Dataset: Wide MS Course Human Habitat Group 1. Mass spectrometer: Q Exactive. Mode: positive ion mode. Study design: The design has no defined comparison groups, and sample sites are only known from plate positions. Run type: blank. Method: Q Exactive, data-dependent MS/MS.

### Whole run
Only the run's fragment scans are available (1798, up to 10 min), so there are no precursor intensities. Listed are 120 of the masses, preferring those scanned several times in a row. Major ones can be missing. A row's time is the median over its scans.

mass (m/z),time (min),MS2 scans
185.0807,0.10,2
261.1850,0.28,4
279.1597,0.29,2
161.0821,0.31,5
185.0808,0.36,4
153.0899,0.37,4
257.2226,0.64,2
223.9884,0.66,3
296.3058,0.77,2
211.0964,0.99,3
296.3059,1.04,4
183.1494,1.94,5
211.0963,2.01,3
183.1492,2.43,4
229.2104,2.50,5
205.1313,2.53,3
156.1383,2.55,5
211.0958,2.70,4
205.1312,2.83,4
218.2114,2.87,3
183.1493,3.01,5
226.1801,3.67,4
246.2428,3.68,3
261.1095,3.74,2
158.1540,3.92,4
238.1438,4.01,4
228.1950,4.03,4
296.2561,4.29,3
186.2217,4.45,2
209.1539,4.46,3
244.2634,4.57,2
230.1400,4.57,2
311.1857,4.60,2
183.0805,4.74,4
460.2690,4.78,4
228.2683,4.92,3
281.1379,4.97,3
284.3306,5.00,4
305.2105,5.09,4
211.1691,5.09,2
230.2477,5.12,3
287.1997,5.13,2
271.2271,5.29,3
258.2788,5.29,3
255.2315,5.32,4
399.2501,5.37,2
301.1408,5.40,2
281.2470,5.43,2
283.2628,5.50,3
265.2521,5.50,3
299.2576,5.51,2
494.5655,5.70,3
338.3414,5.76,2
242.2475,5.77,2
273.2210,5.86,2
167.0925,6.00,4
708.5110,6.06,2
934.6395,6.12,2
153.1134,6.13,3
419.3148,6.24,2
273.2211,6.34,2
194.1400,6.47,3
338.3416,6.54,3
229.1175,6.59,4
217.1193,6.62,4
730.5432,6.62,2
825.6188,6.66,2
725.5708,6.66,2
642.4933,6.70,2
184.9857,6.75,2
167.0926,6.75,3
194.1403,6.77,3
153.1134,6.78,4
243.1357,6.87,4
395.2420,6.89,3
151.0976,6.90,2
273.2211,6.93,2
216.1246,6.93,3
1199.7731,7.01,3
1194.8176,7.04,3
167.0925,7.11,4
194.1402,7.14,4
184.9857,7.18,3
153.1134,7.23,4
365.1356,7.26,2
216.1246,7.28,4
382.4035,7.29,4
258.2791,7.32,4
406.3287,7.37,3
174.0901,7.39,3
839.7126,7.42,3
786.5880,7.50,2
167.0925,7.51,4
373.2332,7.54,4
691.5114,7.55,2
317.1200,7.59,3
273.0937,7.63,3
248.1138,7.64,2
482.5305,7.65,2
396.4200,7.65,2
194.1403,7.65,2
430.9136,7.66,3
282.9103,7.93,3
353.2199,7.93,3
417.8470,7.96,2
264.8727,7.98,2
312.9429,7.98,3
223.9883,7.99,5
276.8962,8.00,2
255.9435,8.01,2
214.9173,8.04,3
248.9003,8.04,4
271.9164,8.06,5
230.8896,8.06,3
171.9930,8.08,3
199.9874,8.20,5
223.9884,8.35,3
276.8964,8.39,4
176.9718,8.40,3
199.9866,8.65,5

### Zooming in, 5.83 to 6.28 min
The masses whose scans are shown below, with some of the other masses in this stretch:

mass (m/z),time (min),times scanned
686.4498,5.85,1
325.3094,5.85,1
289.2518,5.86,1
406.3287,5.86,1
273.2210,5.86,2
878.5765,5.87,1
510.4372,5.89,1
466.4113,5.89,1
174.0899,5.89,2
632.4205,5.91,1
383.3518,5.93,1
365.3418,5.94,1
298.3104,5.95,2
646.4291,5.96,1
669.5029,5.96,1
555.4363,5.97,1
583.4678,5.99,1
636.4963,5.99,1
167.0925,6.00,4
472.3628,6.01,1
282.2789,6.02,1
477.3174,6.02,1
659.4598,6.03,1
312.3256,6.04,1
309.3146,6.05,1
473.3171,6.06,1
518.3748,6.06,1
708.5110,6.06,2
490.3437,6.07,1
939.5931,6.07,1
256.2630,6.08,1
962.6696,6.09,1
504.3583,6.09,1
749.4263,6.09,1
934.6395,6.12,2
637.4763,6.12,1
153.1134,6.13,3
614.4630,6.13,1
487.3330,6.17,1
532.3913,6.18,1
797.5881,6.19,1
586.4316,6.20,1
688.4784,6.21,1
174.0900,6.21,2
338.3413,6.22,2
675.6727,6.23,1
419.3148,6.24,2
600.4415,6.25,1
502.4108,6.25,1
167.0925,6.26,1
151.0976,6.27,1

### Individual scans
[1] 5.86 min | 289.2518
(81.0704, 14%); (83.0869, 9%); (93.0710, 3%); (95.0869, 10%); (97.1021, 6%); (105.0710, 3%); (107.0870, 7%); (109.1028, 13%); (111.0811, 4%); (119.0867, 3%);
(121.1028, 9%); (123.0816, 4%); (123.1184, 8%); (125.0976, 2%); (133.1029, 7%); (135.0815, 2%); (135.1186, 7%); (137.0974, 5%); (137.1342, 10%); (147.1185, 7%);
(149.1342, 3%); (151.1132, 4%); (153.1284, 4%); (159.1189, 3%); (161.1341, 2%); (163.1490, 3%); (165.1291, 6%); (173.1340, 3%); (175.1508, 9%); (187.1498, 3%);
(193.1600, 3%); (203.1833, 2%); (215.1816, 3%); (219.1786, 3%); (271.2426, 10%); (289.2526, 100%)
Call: Losses from the precursor: H2O to 271.2426. By mass alone: 163.1490 C12H19+, 153.1284 C10H17O+, 135.0815 C9H11O+, 111.0811 C7H11O+, 97.1021 C7H13+, 81.0704 C6H9+.

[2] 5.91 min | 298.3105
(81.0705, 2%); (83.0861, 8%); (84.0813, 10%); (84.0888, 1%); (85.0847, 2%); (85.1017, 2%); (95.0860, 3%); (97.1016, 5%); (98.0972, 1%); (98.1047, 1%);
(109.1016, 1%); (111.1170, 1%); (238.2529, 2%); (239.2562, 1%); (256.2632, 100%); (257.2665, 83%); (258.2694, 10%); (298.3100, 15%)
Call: C19H40NO+; most likely C19H39NO as [M+H]+. No structure assigned.
Assigned peaks:
  83.0861 C6H11+
  84.0813 C5H10N+
  97.1016 C7H13+
  256.2632 C16H34NO+ loss of C3H6
  298.3100 C19H40NO+ (precursor)

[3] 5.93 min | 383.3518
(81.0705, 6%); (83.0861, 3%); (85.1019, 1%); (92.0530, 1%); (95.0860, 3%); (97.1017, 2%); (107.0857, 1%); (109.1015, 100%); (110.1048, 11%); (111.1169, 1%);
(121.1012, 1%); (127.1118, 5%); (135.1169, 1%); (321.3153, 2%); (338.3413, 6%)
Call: C24H47O3+; most likely C24H46O3 as [M+H]+. No structure assigned. Likely class: Fatty Acyls.
Assigned peaks:
  81.0705 C6H9+
  109.1015 C8H13+
  127.1118 C8H15O+

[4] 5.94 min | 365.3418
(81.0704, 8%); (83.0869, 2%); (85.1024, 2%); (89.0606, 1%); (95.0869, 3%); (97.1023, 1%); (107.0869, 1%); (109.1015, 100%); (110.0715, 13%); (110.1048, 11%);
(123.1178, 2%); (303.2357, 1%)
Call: Composition C24H45O2+; not identified further. Another ion of the same compound would help confirm this.
Assigned peaks:
  81.0704 C6H9+
  109.1015 C8H13+

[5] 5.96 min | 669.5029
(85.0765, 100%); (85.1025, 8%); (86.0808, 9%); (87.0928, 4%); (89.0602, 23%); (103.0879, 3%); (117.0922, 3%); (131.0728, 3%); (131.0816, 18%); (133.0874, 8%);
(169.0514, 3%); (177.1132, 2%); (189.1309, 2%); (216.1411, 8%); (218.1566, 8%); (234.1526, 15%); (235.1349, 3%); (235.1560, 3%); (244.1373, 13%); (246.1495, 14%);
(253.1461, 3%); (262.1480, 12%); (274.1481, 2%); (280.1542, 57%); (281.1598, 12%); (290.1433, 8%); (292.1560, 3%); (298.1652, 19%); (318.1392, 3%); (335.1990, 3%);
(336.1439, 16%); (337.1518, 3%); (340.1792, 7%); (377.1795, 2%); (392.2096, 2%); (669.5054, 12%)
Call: By mass alone: 131.0816 C5H11N2O2+, 89.0602 C4H9O2+, 85.0765 C4H9N2+.

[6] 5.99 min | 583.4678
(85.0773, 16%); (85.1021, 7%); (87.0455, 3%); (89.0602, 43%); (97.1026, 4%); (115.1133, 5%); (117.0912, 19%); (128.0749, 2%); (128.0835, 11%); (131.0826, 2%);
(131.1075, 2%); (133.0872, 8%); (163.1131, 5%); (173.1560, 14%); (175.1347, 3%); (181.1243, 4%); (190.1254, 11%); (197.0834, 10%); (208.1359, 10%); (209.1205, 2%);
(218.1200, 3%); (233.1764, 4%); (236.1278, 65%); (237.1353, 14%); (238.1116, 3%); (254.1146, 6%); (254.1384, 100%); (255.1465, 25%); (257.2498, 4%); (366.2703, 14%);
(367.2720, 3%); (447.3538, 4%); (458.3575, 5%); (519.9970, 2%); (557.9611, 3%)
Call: By mass alone: 117.0912 C6H13O2+, 89.0602 C4H9O2+, 85.1021 C6H13+.

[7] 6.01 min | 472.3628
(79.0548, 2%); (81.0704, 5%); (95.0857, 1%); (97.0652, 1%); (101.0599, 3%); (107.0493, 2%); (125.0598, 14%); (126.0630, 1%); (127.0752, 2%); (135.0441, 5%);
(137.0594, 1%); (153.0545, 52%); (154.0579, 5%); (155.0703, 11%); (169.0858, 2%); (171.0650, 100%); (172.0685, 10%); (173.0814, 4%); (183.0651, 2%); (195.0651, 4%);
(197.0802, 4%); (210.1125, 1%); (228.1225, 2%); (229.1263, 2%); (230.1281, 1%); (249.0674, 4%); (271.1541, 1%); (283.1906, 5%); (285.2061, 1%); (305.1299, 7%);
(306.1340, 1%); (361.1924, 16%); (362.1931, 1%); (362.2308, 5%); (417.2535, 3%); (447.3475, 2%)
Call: C26H50NO6+; most likely C26H46O6 as [M+NH4]+. No structure assigned.
Assigned peaks:
  81.0704 C6H9+
  125.0598 C7H9O2+
  135.0441 C8H7O2+
  153.0545 C8H9O3+
  155.0703 C8H11O3+
  171.0650 C8H11O4+
  195.0651 C10H11O4+
  283.1906 C16H27O4+

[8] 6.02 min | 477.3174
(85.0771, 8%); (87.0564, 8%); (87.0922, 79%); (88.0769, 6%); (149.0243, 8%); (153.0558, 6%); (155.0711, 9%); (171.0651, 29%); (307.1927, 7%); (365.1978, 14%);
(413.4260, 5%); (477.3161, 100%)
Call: Elutes with scan 7, and the two masses fit one molecule, C26H46O6, as [M+NH4]+ there and [M+Na]+ here. Going by this scan only: By mass alone: 155.0711 C8H11O3+, 87.0922 C4H11N2+.

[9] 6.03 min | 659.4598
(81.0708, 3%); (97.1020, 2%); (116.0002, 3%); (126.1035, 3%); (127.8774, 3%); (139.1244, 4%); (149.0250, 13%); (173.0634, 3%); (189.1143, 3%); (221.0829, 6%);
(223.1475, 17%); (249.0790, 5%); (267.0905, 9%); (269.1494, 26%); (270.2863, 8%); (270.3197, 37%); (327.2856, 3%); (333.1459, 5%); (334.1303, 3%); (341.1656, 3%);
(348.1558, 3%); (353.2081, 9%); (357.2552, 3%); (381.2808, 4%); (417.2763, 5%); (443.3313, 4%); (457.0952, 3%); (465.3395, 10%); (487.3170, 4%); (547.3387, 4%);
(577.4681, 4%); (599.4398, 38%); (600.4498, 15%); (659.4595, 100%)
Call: Losses from the precursor: C2H4O2 to 599.4398. By mass alone: 97.1020 C7H13+.

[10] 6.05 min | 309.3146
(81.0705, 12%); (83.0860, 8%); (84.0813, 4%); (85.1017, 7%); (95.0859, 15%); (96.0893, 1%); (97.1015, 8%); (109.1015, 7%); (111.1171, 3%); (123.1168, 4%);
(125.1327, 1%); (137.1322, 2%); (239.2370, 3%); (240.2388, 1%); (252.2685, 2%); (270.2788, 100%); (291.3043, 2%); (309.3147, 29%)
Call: Tentative composition C21H41O+. Another ion of the same compound would help confirm this. Some main peaks are unassigned, so the spectrum may be mixed.

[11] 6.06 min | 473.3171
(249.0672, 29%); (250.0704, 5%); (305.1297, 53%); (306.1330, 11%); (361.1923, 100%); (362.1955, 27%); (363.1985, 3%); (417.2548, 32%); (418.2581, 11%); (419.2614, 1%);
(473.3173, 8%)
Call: C29H46O3P+; most likely C29H45O3P as [M+H]+. No structure assigned. Likely class: Benzene and substituted derivatives.
Assigned peaks:
  249.0672 C13H14O3P+
  305.1297 C17H22O3P+
  361.1923 C21H30O3P+
  417.2548 C25H38O3P+ loss of C4H8
  473.3173 C29H46O3P+ (precursor)
Candidates for C29H45O3P [M+H]+, with the chance of each:
  CC(C)(C)c1ccc(OP(C)(=O)Oc2ccc(C(C)(C)C)cc2C(C)(C)C)c(C(C)(C)C)c1: 0.25
  bis(2,4-ditert-butylphenyl) methyl phosphite, COP(Oc1ccc(C(C)(C)C)cc1C(C)(C)C)Oc1ccc(C(C)(C)C)cc1C(C)(C)C: 0.14
  Cc1cc(C(C)(C)C)c(OP(O)Oc2ccc(C(C)(C)C)cc2C(C)(C)C)c(C(C)(C)C)c1: 0.11
  none of these: 0.50

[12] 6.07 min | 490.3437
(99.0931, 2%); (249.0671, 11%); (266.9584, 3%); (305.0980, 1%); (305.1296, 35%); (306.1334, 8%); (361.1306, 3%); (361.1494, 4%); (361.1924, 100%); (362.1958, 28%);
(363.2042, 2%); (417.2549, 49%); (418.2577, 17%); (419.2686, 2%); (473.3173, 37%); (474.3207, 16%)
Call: Comes out with scan 11, and the two masses fit one molecule, C29H45O3P, as [M+H]+ there and [M+NH4]+ here. So this ion is probably C29H49NO3P+.
Assigned peaks:
  249.0671 C13H14O3P+
  305.1296 C17H22O3P+
  361.1924 C21H30O3P+
  417.2549 C25H38O3P+ loss of C4H11N
  473.3173 C29H46O3P+ loss of NH3

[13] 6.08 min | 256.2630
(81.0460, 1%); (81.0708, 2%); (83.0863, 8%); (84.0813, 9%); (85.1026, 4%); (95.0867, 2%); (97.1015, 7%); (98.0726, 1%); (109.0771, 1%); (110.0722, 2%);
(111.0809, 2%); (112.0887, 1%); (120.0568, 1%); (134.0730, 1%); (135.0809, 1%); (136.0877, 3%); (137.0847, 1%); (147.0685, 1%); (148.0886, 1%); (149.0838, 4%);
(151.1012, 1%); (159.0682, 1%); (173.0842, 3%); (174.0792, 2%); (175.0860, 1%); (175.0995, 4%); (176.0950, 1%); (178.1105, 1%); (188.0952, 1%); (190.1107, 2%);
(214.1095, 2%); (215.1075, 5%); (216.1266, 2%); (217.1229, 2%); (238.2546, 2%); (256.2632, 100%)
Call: Composition C16H34NO+; not identified further.

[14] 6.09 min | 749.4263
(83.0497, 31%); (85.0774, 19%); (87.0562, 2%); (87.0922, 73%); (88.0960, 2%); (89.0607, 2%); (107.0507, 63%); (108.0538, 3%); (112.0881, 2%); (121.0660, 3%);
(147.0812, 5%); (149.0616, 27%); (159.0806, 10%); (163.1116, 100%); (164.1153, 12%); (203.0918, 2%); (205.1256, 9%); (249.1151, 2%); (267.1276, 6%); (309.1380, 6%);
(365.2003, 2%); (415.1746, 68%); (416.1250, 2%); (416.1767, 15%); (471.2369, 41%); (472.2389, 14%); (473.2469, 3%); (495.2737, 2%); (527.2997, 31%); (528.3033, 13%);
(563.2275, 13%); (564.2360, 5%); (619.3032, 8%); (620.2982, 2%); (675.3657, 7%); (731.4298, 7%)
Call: By mass alone: 87.0922 C4H11N2+, 83.0497 C5H7O+.

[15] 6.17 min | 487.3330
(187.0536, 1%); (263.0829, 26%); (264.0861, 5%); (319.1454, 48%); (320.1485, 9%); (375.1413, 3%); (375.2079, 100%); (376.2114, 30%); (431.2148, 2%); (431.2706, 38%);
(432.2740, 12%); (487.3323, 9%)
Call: C30H48O3P+; most likely C30H47O3P as [M+H]+. No structure assigned. Likely class: Benzene and substituted derivatives.
Assigned peaks:
  263.0829 C14H16O3P+
  319.1454 C18H24O3P+
  375.2079 C22H32O3P+
  431.2706 C26H40O3P+ loss of C4H8
  487.3323 C30H48O3P+ (precursor)
Candidates for C30H47O3P [M+H]+, with the chance of each:
  CCP(=O)(Oc1ccc(C(C)(C)C)cc1C(C)(C)C)Oc1ccc(C(C)(C)C)cc1C(C)(C)C (in silico): 0.08
  bis(2,4-ditert-butyl-6-methylphenyl) hydrogen phosphite, Cc1cc(C(C)(C)C)cc(C(C)(C)C)c1OP(O)Oc1c(C)cc(C(C)(C)C)cc1C(C)(C)C: 0.06
  bis(2,4-ditert-butylphenyl) ethyl phosphite, CCOP(Oc1ccc(C(C)(C)C)cc1C(C)(C)C)Oc1ccc(C(C)(C)C)cc1C(C)(C)C: 0.04
  bis(2,6-ditert-butyl-4-methylphenyl) hydrogen phosphite, Cc1cc(C(C)(C)C)c(OP(O)Oc2c(C(C)(C)C)cc(C)cc2C(C)(C)C)c(C(C)(C)C)c1: 0.04
  none of these: 0.78

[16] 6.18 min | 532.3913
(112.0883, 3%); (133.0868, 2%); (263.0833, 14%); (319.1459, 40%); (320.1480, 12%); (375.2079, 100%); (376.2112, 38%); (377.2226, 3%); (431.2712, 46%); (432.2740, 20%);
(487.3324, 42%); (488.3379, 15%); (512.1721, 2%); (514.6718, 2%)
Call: Composition C32H55NO3P+; not identified further. Likely class: Benzene and substituted derivatives.
Assigned peaks:
  263.0833 C14H16O3P+
  319.1459 C18H24O3P+
  375.2079 C22H32O3P+
  431.2712 C26H40O3P+

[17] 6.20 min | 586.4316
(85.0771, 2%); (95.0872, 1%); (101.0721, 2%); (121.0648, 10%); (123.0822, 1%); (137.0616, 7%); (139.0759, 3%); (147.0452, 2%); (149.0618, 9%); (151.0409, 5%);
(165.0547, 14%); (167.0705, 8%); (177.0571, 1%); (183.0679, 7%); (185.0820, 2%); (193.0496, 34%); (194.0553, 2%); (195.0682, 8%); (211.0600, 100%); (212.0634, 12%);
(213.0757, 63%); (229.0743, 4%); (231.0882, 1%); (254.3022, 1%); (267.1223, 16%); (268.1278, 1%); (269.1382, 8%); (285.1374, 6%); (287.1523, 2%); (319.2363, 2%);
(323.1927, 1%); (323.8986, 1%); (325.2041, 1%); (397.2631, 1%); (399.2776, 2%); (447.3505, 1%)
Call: Tentative composition C32H60NO8+.
Assigned peaks:
  121.0648 C8H9O+
  165.0547 C9H9O3+
  167.0705 C9H11O3+
  193.0496 C10H9O4+
  211.0600 C10H11O5+
  213.0757 C10H13O5+
  267.1223 C14H19O5+
  269.1382 C14H21O5+

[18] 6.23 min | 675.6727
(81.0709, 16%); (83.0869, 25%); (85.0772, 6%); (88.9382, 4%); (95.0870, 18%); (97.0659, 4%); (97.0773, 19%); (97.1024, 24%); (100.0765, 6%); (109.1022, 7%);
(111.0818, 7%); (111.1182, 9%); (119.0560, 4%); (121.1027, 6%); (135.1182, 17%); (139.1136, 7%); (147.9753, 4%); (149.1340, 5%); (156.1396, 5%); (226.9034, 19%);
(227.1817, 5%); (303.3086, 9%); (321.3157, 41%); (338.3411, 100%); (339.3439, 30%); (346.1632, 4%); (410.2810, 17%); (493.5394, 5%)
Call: Composition C44H87N2O2+; not identified further. A better scan would help confirm this.

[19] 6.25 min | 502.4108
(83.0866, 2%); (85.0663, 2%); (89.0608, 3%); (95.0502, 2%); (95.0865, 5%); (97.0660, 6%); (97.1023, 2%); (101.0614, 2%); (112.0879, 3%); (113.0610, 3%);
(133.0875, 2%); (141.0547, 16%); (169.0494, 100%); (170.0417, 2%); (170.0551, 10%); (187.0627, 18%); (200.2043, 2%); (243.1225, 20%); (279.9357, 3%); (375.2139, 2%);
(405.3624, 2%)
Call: C28H56NO6+; most likely C28H52O6 as [M+NH4]+. No structure assigned. Likely class: Fatty Acyls.
Assigned peaks:
  95.0865 C7H11+
  97.0660 C6H9O+
  141.0547 C7H9O3+
  169.0494 C8H9O4+
  243.1225 C12H19O5+

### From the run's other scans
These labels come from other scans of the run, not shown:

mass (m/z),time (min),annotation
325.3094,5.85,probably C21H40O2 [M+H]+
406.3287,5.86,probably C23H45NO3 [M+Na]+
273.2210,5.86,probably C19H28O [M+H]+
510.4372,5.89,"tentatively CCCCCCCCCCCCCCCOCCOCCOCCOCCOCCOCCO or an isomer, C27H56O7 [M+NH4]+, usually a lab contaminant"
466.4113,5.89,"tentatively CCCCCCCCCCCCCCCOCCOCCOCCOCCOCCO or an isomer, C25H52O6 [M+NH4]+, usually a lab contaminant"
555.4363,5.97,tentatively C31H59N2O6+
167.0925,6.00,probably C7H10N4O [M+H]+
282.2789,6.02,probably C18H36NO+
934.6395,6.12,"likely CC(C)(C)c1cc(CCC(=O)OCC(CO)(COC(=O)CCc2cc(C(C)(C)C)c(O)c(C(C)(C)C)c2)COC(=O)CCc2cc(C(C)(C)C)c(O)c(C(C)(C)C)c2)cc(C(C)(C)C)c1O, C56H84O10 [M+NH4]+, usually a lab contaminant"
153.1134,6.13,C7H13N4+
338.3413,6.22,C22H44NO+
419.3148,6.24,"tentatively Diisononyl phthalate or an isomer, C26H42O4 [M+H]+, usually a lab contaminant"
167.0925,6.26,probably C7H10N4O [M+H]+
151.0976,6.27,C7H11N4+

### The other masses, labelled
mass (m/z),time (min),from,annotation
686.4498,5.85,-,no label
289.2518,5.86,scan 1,no label
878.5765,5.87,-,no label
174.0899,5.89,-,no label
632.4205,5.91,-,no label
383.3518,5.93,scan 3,probably C24H46O3 [M+H]+
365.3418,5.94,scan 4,probably C24H45O2+
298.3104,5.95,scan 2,probably C19H39NO [M+H]+
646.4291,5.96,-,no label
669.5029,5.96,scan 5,no label
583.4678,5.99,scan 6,no label
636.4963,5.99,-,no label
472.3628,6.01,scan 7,probably C26H46O6 [M+NH4]+
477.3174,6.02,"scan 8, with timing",probably [M+Na]+ of the molecule that gives 472.3628 (C26H46O6)
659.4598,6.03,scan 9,no label
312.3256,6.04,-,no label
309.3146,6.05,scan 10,tentatively C21H41O+ (the spectrum may be mixed)
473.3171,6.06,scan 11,probably C29H45O3P [M+H]+
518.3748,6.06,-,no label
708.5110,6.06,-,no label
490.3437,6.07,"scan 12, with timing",probably [M+NH4]+ of the molecule that gives 473.3171 (C29H45O3P)
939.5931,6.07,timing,"probably [M+Na]+ of the molecule that gives 934.6395 (C56H84O10), usually a lab contaminant"
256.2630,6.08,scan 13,probably C16H34NO+
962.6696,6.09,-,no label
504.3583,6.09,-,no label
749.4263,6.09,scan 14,no label
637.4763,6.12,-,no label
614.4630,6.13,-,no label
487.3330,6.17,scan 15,probably C30H47O3P [M+H]+
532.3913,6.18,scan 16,C32H55NO3P+
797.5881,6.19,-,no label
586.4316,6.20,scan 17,tentatively C32H60NO8+
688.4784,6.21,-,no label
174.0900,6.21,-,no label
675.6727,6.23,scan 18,probably C44H87N2O2+
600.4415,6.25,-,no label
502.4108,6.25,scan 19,probably C28H52O6 [M+NH4]+

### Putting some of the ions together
- At 6.01 min, 2 masses probably come from one molecule, C26H46O6: 472.3628 [M+NH4]+ and 477.3174 [M+Na]+.
- At 6.06 min, 2 masses probably come from one molecule, C29H45O3P: 473.3171 [M+H]+ and 490.3437 [M+NH4]+.
- At 6.12 min, 2 masses probably come from one molecule, likely CC(C)(C)c1cc(CCC(=O)OCC(CO)(COC(=O)CCc2cc(C(C)(C)C)c(O)c(C(C)(C)C)c2)COC(=O)CCc2cc(C(C)(C)C)c(O)c(C(C)(C)C)c2)cc(C(C)(C)C)c1O (C56H84O10), usually a lab contaminant: 934.6395 [M+NH4]+ and 939.5931 [M+Na]+.